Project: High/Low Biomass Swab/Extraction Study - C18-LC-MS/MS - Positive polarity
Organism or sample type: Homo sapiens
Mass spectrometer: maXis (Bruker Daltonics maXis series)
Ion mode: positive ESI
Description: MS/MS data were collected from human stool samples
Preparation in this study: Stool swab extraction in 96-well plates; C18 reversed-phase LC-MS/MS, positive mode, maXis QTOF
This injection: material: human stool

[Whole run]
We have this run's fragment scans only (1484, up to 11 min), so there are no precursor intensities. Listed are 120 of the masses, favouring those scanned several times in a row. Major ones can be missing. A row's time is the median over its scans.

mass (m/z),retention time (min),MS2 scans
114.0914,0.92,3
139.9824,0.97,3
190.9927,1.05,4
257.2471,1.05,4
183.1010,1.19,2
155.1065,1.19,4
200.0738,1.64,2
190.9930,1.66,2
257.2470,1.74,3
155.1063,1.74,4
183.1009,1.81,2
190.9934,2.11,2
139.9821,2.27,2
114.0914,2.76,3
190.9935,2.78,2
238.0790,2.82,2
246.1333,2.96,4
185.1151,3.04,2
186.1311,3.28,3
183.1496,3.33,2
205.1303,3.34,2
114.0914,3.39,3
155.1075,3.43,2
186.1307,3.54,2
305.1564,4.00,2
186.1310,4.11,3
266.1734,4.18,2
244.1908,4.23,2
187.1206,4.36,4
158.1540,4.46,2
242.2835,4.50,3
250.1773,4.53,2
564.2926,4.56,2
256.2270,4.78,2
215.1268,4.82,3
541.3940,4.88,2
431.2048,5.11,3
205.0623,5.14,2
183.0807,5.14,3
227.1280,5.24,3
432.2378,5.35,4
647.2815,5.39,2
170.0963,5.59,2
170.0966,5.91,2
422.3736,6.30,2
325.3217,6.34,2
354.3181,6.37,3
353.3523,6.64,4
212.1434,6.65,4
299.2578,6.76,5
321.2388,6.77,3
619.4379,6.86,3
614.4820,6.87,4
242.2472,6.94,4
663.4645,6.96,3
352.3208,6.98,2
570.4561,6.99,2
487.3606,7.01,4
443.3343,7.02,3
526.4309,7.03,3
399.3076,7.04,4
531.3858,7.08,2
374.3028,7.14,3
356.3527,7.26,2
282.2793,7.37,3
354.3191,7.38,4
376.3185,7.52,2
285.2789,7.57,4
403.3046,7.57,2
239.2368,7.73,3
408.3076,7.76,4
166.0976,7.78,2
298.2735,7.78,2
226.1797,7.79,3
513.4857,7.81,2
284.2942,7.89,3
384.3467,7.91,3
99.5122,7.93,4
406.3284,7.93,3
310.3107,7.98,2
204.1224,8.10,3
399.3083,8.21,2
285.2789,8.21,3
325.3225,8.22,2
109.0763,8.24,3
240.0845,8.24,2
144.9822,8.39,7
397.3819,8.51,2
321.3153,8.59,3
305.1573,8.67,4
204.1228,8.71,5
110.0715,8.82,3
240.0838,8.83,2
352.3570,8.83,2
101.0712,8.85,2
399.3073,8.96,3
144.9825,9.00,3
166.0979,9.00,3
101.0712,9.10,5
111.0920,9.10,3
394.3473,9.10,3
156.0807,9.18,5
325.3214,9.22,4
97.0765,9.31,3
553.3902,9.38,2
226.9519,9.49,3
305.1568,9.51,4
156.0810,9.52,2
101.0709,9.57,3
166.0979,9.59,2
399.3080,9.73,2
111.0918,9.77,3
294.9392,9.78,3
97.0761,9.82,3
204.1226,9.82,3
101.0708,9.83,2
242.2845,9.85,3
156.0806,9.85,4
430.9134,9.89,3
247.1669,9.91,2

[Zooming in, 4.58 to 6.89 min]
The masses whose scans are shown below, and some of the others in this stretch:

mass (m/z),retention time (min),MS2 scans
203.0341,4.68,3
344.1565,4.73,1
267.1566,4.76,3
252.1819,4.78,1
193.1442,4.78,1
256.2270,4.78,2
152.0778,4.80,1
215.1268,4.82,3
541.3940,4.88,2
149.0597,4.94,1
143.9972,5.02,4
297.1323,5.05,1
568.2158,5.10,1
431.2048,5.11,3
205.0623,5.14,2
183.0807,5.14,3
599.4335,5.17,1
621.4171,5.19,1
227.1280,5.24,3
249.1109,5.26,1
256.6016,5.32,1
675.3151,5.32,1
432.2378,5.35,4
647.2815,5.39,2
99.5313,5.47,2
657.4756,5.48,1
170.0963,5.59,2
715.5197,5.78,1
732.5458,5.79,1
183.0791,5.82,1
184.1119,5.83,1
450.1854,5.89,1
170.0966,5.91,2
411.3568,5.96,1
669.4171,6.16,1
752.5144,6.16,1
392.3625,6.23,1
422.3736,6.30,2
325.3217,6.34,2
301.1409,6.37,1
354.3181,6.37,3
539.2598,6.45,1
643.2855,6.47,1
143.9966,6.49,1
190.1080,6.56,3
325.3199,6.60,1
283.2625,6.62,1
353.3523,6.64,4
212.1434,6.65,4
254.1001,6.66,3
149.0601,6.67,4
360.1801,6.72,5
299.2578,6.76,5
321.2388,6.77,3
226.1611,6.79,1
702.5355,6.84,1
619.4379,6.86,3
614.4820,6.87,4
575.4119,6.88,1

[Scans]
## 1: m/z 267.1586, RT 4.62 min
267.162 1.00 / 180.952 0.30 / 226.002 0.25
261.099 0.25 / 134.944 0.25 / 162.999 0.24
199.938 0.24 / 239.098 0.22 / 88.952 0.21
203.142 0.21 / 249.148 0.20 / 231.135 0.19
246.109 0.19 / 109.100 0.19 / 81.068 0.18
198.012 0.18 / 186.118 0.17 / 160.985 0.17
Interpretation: Precursor loses H2O to 249.148, 2 H2O to 231.135, CH2O2 + H2O to 203.142.

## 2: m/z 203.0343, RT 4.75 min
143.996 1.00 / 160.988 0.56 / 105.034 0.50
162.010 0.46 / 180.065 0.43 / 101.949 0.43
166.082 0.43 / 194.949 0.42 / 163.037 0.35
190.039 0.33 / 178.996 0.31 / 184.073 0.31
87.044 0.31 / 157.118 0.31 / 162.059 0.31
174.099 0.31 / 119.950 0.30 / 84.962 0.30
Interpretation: Precursor loses C3H6 to 160.988.

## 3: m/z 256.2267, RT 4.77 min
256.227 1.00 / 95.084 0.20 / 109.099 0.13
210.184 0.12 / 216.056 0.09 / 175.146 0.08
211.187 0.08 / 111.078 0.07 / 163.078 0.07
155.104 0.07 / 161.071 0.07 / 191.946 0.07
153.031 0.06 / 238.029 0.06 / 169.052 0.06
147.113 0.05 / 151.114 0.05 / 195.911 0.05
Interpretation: Best ion formula, uncertain: C15H30NO2+.

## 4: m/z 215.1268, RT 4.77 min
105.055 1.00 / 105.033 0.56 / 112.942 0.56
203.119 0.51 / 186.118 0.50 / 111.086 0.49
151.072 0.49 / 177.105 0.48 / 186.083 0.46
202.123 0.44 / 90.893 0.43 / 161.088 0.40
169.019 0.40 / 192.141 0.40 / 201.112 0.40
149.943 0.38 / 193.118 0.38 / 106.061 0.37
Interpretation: Low-mass fragments fit 105.055 C4H9O3+.

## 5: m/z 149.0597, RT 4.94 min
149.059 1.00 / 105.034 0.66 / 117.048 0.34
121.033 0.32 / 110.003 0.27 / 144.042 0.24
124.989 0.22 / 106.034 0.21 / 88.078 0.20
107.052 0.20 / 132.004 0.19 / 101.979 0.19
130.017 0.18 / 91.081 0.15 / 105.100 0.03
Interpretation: Best ion formula, uncertain: C9H9O2+. Much of the strong signal is not assigned to this ion.

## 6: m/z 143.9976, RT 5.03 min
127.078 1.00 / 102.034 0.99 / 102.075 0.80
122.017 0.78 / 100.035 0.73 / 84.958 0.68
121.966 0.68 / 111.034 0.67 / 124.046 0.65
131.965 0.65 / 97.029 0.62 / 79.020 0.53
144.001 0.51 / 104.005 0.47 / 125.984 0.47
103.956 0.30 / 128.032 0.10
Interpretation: Reads as inorganic or metal-containing ion. This scan alone may not settle the call.

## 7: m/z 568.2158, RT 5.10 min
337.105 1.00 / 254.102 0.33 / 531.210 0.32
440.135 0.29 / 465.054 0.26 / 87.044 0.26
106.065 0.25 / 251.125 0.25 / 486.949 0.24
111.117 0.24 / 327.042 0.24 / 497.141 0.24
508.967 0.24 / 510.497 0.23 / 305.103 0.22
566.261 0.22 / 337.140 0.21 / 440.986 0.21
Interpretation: Low-mass fragments fit 111.117 C8H15+, 87.044 C4H7O2+.

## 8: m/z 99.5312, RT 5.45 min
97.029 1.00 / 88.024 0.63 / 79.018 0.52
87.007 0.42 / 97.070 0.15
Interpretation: Not annotated.

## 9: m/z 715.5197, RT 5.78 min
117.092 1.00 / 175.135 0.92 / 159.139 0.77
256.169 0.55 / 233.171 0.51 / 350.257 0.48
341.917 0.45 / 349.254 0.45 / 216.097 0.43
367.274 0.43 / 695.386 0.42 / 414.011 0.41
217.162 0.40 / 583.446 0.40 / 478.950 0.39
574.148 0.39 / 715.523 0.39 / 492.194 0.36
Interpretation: Best ion formula, uncertain: C36H75O13+. Much of the strong signal is not assigned to this ion.

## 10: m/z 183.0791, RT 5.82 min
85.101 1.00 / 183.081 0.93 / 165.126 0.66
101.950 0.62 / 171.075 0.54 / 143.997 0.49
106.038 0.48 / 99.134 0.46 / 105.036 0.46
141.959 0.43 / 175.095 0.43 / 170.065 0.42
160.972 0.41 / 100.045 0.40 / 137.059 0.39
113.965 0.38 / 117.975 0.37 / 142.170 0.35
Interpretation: Precursor loses H3PO4 to 85.101. Low-mass fragments fit 85.101 C6H13+.

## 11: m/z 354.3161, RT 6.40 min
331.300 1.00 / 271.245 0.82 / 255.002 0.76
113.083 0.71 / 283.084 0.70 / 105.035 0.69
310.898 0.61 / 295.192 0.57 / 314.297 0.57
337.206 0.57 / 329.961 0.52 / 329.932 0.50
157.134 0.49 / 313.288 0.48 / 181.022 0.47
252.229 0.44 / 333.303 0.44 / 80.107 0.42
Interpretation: Best ion formula, uncertain: C23H41NNa+. This ion alone may not settle the call. Much of the strong signal is not assigned to this ion.

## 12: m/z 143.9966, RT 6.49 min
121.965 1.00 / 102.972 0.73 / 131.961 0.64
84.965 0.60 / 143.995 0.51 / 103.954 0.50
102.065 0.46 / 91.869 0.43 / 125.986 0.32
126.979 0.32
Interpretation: Reads as inorganic or metal-containing ion. This scan alone may not settle the call.

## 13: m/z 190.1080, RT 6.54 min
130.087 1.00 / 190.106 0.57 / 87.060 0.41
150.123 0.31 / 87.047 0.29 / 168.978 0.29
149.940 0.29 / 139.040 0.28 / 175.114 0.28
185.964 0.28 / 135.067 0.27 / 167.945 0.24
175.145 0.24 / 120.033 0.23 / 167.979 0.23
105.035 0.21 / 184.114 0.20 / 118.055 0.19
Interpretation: Ion formula C8H16NO4+; adduct and structure open. This scan alone may not settle the call. Much of the strong signal is not assigned to this ion.

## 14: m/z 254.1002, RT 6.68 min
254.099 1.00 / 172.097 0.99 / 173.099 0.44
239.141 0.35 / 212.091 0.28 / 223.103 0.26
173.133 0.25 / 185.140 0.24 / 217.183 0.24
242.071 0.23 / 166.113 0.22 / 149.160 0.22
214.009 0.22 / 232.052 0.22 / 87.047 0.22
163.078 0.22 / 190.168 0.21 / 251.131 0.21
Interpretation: Precursor loses C2H2O to 212.091.

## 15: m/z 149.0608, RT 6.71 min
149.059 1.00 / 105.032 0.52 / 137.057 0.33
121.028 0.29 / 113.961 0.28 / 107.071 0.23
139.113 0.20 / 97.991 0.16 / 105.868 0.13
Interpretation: Best ion formula, uncertain: C9H9O2+. This scan alone may not settle the call.

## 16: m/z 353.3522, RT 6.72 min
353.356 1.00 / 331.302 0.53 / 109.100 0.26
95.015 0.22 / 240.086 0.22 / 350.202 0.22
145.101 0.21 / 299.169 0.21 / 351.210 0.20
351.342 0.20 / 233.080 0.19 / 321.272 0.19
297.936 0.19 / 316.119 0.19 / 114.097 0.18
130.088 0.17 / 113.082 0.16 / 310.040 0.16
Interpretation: Low-mass fragments fit 145.101 C11H13+, 130.088 C6H12NO2+.

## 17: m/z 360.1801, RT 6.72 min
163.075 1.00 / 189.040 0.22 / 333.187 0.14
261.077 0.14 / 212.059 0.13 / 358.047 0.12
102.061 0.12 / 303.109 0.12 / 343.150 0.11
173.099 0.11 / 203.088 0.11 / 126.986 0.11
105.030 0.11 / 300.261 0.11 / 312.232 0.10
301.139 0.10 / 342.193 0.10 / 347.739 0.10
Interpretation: Best ion formula, uncertain: C20H26NO5+. This scan alone may not settle the call.

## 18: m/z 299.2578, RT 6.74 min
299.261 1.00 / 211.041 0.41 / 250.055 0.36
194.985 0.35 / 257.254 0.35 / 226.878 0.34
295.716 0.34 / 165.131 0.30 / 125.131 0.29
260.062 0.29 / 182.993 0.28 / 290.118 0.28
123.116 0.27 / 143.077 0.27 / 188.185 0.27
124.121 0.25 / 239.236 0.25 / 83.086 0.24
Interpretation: Best ion formula, uncertain: C18H35O3+. This scan alone may not settle the call. Much of the strong signal is not assigned to this ion.

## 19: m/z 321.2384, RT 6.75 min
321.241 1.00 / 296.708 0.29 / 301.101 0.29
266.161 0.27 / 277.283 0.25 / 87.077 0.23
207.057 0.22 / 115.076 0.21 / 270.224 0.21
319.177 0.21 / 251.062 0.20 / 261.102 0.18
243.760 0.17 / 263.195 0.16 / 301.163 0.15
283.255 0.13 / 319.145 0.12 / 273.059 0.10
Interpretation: Best ion formula, uncertain: C18H34NaO3+. This ion alone may not settle the call. Much of the strong signal is not assigned to this ion.

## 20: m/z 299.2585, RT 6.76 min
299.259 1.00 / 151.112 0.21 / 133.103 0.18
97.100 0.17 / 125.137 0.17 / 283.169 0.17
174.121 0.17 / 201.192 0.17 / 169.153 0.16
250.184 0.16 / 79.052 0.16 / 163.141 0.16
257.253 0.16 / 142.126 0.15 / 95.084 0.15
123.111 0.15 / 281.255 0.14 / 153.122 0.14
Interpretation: Best ion formula, uncertain: C18H35O3+. Much of the strong signal is not assigned to this ion.

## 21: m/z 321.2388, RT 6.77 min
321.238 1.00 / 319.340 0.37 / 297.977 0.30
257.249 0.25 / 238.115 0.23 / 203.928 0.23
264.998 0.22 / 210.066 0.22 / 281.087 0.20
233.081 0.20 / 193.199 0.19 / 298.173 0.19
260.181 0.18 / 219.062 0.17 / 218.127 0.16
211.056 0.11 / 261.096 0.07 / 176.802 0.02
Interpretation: Best ion formula, uncertain: C18H34NaO3+. This ion alone may not settle the call. Much of the strong signal is not assigned to this ion.

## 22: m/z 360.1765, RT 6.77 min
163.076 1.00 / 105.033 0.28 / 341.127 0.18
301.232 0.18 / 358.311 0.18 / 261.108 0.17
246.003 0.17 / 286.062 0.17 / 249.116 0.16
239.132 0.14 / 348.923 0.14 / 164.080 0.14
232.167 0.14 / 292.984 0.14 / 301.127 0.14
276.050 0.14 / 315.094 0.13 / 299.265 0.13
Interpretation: Ranked ion formulas (unconfirmed): C15H26N3O7+, score 0.11.

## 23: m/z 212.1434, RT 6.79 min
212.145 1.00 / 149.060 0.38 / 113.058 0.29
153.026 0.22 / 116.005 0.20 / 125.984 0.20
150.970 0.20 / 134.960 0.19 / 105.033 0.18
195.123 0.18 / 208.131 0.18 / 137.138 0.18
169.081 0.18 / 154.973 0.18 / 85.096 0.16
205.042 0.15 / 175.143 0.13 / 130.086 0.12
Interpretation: Best ion formula, uncertain: C15H18N+. This scan alone may not settle the call. Much of the strong signal is not assigned to this ion.

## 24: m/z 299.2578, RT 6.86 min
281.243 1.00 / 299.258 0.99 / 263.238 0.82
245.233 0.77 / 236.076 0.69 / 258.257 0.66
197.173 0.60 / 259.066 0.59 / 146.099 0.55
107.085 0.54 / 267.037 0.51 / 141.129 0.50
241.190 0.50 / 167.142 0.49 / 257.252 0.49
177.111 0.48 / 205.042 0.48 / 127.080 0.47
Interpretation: Best ion formula, uncertain: C18H35O3+. Much of the strong signal is not assigned to this ion.

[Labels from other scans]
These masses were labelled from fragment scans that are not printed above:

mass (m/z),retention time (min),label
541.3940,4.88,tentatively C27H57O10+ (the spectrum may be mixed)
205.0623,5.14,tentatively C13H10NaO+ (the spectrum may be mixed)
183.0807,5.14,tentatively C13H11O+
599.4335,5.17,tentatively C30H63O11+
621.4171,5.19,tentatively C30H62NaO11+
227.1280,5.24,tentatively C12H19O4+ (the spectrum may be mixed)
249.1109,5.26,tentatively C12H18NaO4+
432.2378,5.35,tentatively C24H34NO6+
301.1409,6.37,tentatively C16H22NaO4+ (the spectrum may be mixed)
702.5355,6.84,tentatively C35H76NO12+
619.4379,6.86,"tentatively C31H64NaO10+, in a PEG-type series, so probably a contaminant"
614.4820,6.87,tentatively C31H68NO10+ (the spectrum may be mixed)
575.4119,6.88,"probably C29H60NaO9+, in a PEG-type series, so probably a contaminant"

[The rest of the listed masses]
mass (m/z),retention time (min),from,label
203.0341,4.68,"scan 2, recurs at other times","no label (perhaps background, or a peak's tail)"
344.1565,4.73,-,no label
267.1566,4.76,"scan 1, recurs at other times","no label (perhaps background, or a peak's tail)"
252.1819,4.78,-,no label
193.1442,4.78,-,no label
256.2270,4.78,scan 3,tentatively C15H30NO2+
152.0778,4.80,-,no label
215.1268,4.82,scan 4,no label
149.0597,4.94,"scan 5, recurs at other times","tentatively C9H9O2+ (the spectrum may be mixed) (perhaps background, or a peak's tail)"
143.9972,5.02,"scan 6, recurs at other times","probably an inorganic or metal-containing ion (perhaps background, or a peak's tail)"
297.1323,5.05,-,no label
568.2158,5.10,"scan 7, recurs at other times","no label (perhaps background, or a peak's tail)"
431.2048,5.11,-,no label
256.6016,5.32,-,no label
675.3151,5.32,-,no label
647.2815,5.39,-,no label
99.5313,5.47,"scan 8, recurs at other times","no label (perhaps background, or a peak's tail)"
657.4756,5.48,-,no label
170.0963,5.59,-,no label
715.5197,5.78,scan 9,tentatively C36H75O13+ (the spectrum may be mixed)
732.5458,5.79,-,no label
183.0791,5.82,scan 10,no label
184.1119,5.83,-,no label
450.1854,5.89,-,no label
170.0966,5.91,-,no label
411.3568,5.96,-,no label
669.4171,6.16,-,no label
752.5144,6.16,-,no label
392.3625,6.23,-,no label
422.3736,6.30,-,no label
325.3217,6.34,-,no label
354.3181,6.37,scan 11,tentatively C23H41NNa+ (the spectrum may be mixed)
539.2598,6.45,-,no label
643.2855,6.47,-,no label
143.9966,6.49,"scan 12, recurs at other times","probably an inorganic or metal-containing ion (perhaps background, or a peak's tail)"
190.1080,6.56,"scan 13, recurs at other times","probably C8H16NO4+ (the spectrum may be mixed) (perhaps background, or a peak's tail)"
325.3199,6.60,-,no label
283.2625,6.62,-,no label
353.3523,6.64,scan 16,no label
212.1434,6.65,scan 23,tentatively C15H18N+ (the spectrum may be mixed)
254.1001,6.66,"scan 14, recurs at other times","no label (perhaps background, or a peak's tail)"
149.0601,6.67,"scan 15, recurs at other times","tentatively C9H9O2+ (perhaps background, or a peak's tail)"
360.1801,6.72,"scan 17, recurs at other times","tentatively C20H26NO5+ (perhaps background, or a peak's tail)"
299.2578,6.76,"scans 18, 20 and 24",tentatively C18H35O3+ (the spectrum may be mixed)
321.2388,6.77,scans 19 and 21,tentatively C18H34NaO3+ (the spectrum may be mixed)
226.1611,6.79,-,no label